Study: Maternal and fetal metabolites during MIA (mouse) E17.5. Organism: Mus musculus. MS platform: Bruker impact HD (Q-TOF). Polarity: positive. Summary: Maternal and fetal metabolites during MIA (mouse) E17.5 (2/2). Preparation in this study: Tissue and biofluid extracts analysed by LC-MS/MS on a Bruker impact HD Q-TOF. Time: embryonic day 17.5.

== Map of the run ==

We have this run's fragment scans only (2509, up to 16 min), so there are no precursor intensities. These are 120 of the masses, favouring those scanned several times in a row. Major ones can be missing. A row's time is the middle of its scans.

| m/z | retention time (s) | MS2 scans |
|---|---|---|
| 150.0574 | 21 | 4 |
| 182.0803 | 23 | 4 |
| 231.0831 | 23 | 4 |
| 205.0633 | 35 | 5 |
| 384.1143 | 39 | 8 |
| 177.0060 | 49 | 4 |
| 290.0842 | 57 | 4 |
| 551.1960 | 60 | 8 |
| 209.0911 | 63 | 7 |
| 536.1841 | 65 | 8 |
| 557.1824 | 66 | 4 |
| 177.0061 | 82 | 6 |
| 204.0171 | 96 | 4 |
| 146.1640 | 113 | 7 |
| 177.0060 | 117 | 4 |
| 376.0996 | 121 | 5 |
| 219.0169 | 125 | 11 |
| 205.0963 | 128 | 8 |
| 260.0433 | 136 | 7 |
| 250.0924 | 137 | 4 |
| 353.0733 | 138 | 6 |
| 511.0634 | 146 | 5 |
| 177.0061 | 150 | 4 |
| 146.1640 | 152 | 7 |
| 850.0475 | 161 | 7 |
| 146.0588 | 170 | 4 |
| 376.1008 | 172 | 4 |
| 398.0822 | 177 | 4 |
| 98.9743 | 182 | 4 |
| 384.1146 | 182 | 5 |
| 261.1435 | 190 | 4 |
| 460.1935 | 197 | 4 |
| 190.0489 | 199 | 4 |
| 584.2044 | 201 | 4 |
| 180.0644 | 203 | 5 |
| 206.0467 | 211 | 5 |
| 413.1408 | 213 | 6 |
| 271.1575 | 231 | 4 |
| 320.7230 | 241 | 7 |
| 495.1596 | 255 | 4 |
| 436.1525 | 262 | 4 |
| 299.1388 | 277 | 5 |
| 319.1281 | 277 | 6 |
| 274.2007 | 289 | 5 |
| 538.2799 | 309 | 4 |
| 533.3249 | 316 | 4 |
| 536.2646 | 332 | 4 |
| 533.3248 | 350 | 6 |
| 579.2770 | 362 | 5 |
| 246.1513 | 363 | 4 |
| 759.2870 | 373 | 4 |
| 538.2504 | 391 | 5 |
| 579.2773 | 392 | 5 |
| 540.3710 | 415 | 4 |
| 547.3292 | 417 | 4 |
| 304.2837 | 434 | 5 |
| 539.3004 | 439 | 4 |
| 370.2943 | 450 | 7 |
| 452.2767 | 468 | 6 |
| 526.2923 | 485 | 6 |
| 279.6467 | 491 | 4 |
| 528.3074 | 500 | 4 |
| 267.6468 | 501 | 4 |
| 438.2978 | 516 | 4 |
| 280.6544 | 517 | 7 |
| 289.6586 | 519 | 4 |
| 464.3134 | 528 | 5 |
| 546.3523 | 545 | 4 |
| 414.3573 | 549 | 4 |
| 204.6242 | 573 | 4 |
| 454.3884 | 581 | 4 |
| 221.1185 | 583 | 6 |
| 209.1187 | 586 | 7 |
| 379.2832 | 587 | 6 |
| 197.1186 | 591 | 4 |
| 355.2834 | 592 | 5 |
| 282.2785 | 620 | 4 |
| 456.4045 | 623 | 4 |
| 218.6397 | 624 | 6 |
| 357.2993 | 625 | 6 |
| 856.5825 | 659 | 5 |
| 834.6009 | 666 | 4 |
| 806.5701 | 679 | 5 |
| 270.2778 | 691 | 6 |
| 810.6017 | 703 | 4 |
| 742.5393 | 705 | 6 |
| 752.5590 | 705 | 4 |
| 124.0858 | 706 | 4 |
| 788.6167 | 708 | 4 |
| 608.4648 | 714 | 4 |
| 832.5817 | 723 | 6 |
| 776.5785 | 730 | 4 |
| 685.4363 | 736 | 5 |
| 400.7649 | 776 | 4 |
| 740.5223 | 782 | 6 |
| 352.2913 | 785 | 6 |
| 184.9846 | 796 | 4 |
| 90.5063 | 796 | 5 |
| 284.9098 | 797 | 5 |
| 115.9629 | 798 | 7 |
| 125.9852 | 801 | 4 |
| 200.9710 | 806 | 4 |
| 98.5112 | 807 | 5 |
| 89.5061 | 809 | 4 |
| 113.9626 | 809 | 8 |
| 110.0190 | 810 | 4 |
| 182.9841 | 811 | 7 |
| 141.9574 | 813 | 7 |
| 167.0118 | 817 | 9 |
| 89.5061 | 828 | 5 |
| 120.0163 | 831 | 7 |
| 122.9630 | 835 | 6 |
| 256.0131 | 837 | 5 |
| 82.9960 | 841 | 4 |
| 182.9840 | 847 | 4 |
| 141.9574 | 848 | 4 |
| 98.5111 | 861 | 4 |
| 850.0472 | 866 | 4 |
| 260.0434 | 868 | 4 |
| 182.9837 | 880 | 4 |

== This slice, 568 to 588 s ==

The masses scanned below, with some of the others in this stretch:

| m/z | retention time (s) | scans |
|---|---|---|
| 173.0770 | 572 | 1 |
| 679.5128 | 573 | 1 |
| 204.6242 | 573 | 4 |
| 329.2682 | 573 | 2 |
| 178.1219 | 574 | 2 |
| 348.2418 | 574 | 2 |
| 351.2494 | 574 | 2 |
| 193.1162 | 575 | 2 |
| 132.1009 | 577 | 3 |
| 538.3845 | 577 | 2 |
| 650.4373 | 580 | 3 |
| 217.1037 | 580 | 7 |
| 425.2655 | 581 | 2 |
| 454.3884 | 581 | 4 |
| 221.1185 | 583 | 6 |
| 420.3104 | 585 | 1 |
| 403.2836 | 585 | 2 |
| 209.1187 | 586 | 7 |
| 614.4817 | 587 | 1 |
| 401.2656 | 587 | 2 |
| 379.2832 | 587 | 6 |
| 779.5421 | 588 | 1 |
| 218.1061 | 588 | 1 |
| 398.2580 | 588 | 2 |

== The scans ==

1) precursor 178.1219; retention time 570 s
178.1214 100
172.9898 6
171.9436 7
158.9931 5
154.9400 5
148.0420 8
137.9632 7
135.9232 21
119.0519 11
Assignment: Ion formula probably C11H16NO+. A better scan would help confirm this.

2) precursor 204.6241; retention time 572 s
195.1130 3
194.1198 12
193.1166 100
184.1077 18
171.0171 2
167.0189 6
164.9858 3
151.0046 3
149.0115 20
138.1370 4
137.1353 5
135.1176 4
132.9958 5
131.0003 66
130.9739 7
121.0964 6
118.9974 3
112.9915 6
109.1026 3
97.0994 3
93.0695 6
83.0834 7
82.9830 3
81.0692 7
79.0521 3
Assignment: Formula: undetermined. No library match.

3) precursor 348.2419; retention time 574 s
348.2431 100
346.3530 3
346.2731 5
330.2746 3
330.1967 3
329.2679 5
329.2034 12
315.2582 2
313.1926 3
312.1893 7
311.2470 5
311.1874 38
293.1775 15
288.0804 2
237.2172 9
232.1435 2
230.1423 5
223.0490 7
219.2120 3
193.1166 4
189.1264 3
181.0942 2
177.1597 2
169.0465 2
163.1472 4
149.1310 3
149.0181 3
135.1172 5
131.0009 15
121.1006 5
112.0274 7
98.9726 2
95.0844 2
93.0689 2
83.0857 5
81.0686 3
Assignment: Low-mass fragments fit 163.1472 C12H19+, 149.1310 C11H17+, 121.1006 C9H13+, 95.0844 C7H11+, 93.0689 C7H9+, 83.0857 C6H11+. Formula: undetermined. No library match.

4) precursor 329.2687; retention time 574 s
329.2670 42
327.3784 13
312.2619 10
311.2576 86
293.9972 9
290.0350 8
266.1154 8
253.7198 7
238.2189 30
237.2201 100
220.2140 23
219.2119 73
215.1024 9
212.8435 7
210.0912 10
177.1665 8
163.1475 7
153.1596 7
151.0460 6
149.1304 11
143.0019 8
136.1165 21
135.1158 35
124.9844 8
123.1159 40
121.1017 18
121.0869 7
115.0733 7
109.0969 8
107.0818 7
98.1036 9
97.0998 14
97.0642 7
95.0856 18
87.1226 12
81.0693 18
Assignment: Tentatively the lipid MG 16:1 (C19H36O4, [M+H]+).
Fragment ions:
329.2670 precursor
311.2576 C19H35O3+ (loss of H2O)
237.2201 C16H29O+ (loss of C3H8O3)
163.1475 C12H19+
135.1158 C10H15+
123.1159 C9H15+
97.0998 C7H13+
97.0642 C6H9O+
95.0856 C7H11+
81.0693 C6H9+

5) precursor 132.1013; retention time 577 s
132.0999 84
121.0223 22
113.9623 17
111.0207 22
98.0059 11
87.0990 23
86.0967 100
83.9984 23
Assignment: Ion formula C6H14NO2+; adduct and structure open. A better scan would help confirm this.

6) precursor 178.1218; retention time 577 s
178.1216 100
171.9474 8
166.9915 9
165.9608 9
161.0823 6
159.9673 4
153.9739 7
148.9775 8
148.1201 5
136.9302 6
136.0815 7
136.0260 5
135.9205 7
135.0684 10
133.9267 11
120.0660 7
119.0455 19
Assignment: Ion formula probably C11H16NO+. A better scan would help confirm this.

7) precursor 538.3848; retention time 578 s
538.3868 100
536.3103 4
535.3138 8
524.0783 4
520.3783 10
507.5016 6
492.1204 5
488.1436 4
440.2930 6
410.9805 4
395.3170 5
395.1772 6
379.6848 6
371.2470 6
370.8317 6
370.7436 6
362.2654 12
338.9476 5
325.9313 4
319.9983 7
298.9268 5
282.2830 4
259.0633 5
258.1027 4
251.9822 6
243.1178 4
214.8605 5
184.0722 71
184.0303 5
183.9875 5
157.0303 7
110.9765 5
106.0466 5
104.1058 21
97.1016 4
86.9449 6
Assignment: [M+H]+ of LPC 19:0, C27H56NO7P (rule-based lipid annotation). Branching and the place of the chain on the backbone are not determined.
Fragment ions:
538.3868 precursor
184.0722 C5H15NO4P+
104.1058 C5H14NO+
97.1016 C7H13+

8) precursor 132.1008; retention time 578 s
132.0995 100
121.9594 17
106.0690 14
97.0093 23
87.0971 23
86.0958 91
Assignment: Mass differences fit CH2O2 to 86.0958. Low-mass fragments fit 86.0958 C5H12N+. Commonly read as 86.0958 (leucine or isoleucine immonium), though other structures fit. Formula: undetermined. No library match.

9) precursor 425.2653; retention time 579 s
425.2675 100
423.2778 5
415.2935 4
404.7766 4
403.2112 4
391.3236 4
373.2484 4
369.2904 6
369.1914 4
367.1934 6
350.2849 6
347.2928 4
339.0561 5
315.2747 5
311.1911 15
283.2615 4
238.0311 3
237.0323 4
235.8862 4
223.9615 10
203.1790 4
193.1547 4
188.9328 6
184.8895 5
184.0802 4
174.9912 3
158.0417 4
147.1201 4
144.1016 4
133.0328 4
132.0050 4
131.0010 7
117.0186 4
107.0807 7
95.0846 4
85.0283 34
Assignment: Low-mass fragments fit 144.1016 C7H14NO2+, 107.0807 C3H11N2O2+, 95.0846 C7H11+, 85.0283 C4H5O2+. Formula: undetermined. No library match.

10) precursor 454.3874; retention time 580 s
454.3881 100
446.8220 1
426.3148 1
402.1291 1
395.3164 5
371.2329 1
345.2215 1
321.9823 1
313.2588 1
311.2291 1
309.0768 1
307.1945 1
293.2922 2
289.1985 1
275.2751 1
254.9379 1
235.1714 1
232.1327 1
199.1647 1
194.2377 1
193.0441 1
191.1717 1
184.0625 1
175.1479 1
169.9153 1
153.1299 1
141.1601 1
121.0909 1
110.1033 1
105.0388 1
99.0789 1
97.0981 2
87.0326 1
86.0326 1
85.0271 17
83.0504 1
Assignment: Ion formula probably C27H52NO4+.
Fragment ions:
454.3881 precursor
175.1479 C13H19+
99.0789 C6H11O+
85.0271 C4H5O2+

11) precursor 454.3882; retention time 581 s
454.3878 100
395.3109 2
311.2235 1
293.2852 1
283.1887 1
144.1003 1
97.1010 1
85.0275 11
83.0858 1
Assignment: [M+H]+ of CAR 20:1, C27H51NO4 (rule-based lipid annotation). Double-bond position and branching are not determined.
Fragment ions:
454.3878 precursor
283.1887 C16H27O4+ (loss of C11H25N)
144.1003 C7H14NO2+
97.1010 C7H13+
85.0275 C4H5O2+
83.0858 C6H11+

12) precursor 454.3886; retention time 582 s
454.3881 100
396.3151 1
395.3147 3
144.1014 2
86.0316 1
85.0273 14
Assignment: Fragments are those of a acylcarnitine. Mass fits CAR 20:1, C27H51NO4, as [M+H]+.
Fragment ions:
454.3881 precursor
395.3147 C24H43O4+ (loss of C3H9N)
144.1014 C7H14NO2+
85.0273 C4H5O2+

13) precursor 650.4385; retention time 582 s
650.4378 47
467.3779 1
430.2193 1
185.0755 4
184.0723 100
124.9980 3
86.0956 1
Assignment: Ion formula C33H65NO9P+; adduct and structure open. Likely class: Glycerophospholipids.
Fragment ions:
650.4378 precursor
184.0723 C5H15NO4P+

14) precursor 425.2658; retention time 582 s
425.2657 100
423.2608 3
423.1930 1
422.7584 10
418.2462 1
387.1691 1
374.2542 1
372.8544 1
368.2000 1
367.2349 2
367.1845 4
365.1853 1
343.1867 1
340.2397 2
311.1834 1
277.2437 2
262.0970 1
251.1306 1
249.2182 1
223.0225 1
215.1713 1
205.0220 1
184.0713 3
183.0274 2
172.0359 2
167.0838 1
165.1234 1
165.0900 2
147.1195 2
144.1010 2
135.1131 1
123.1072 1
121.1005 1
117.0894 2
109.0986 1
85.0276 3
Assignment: Ion formula C25H38NaO4+; adduct and structure open. Another ion of the same compound would help confirm this.

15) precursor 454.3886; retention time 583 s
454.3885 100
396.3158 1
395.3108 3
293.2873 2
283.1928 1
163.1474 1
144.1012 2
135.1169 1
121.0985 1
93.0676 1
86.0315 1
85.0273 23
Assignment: Lipid: CAR 20:1 (C27H51NO4, [M+H]+). The chain is known only by its carbons and double bonds.
Fragment ions:
454.3885 precursor
163.1474 C12H19+
144.1012 C7H14NO2+
85.0273 C4H5O2+

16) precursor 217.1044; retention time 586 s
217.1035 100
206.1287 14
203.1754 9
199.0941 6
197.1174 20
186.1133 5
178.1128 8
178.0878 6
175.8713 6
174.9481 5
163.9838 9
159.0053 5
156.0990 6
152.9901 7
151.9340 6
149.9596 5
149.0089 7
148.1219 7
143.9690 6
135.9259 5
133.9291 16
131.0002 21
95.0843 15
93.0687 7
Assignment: Mass differences fit H2O to 199.0941. Low-mass fragments fit 95.0843 C7H11+, 93.0687 C7H9+. Formula: undetermined. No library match.

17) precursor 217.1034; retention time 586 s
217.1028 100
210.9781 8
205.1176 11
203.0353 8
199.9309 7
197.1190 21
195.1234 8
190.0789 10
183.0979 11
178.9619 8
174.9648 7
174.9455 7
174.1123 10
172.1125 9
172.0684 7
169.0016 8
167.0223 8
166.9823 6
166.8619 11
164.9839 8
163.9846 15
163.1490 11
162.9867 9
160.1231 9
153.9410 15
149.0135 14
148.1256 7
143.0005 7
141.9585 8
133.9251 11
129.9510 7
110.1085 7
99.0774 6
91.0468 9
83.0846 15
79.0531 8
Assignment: Low-mass fragments fit 79.0531 C6H7+. Formula: undetermined. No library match.

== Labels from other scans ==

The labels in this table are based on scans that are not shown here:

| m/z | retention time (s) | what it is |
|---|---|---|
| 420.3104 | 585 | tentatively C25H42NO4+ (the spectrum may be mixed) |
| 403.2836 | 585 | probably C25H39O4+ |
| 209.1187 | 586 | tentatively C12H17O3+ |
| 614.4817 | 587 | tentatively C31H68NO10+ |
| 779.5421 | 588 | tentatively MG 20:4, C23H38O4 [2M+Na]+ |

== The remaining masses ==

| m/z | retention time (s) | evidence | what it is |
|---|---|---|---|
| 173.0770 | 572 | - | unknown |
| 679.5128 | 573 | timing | probably [2M+Na]+ of the molecule that gives 329.2682 (tentatively MG 16:1) |
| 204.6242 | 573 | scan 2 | unknown |
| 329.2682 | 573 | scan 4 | tentatively MG 16:1, C19H36O4 [M+H]+ |
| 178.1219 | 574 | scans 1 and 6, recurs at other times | tentatively C11H16NO+ (perhaps background, or a peak's tail) |
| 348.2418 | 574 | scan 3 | unknown |
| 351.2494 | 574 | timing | probably [M+Na]+ of the molecule that gives 329.2682 (tentatively MG 16:1) |
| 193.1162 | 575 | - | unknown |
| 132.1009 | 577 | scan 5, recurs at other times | probably C6H14NO2+ (perhaps background, or a peak's tail) |
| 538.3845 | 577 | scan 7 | LPC 19:0, C27H56NO7P [M+H]+ |
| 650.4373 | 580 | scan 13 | C33H65NO9P+ |
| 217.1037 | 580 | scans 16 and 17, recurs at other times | unknown (perhaps background, or a peak's tail) |
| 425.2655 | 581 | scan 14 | probably C25H38NaO4+ |
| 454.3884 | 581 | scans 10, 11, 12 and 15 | CAR 20:1, C27H51NO4 [M+H]+ |
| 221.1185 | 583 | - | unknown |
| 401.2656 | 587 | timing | probably [M+Na]+ of the molecule that gives 779.5421 (tentatively MG 20:4) |
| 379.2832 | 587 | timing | probably [M+H]+ of the molecule that gives 779.5421 (tentatively MG 20:4) |
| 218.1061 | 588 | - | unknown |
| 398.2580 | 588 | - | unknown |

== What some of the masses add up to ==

- At 573 s, 3 masses probably come from one molecule, tentatively MG 16:1 (C19H36O4): 329.2682 [M+H]+, 351.2494 [M+Na]+ and 679.5128 [2M+Na]+.
- At 588 s, 3 masses probably come from one molecule, tentatively MG 20:4 (C23H38O4): 779.5421 [2M+Na]+, 379.2832 [M+H]+ and 401.2656 [M+Na]+.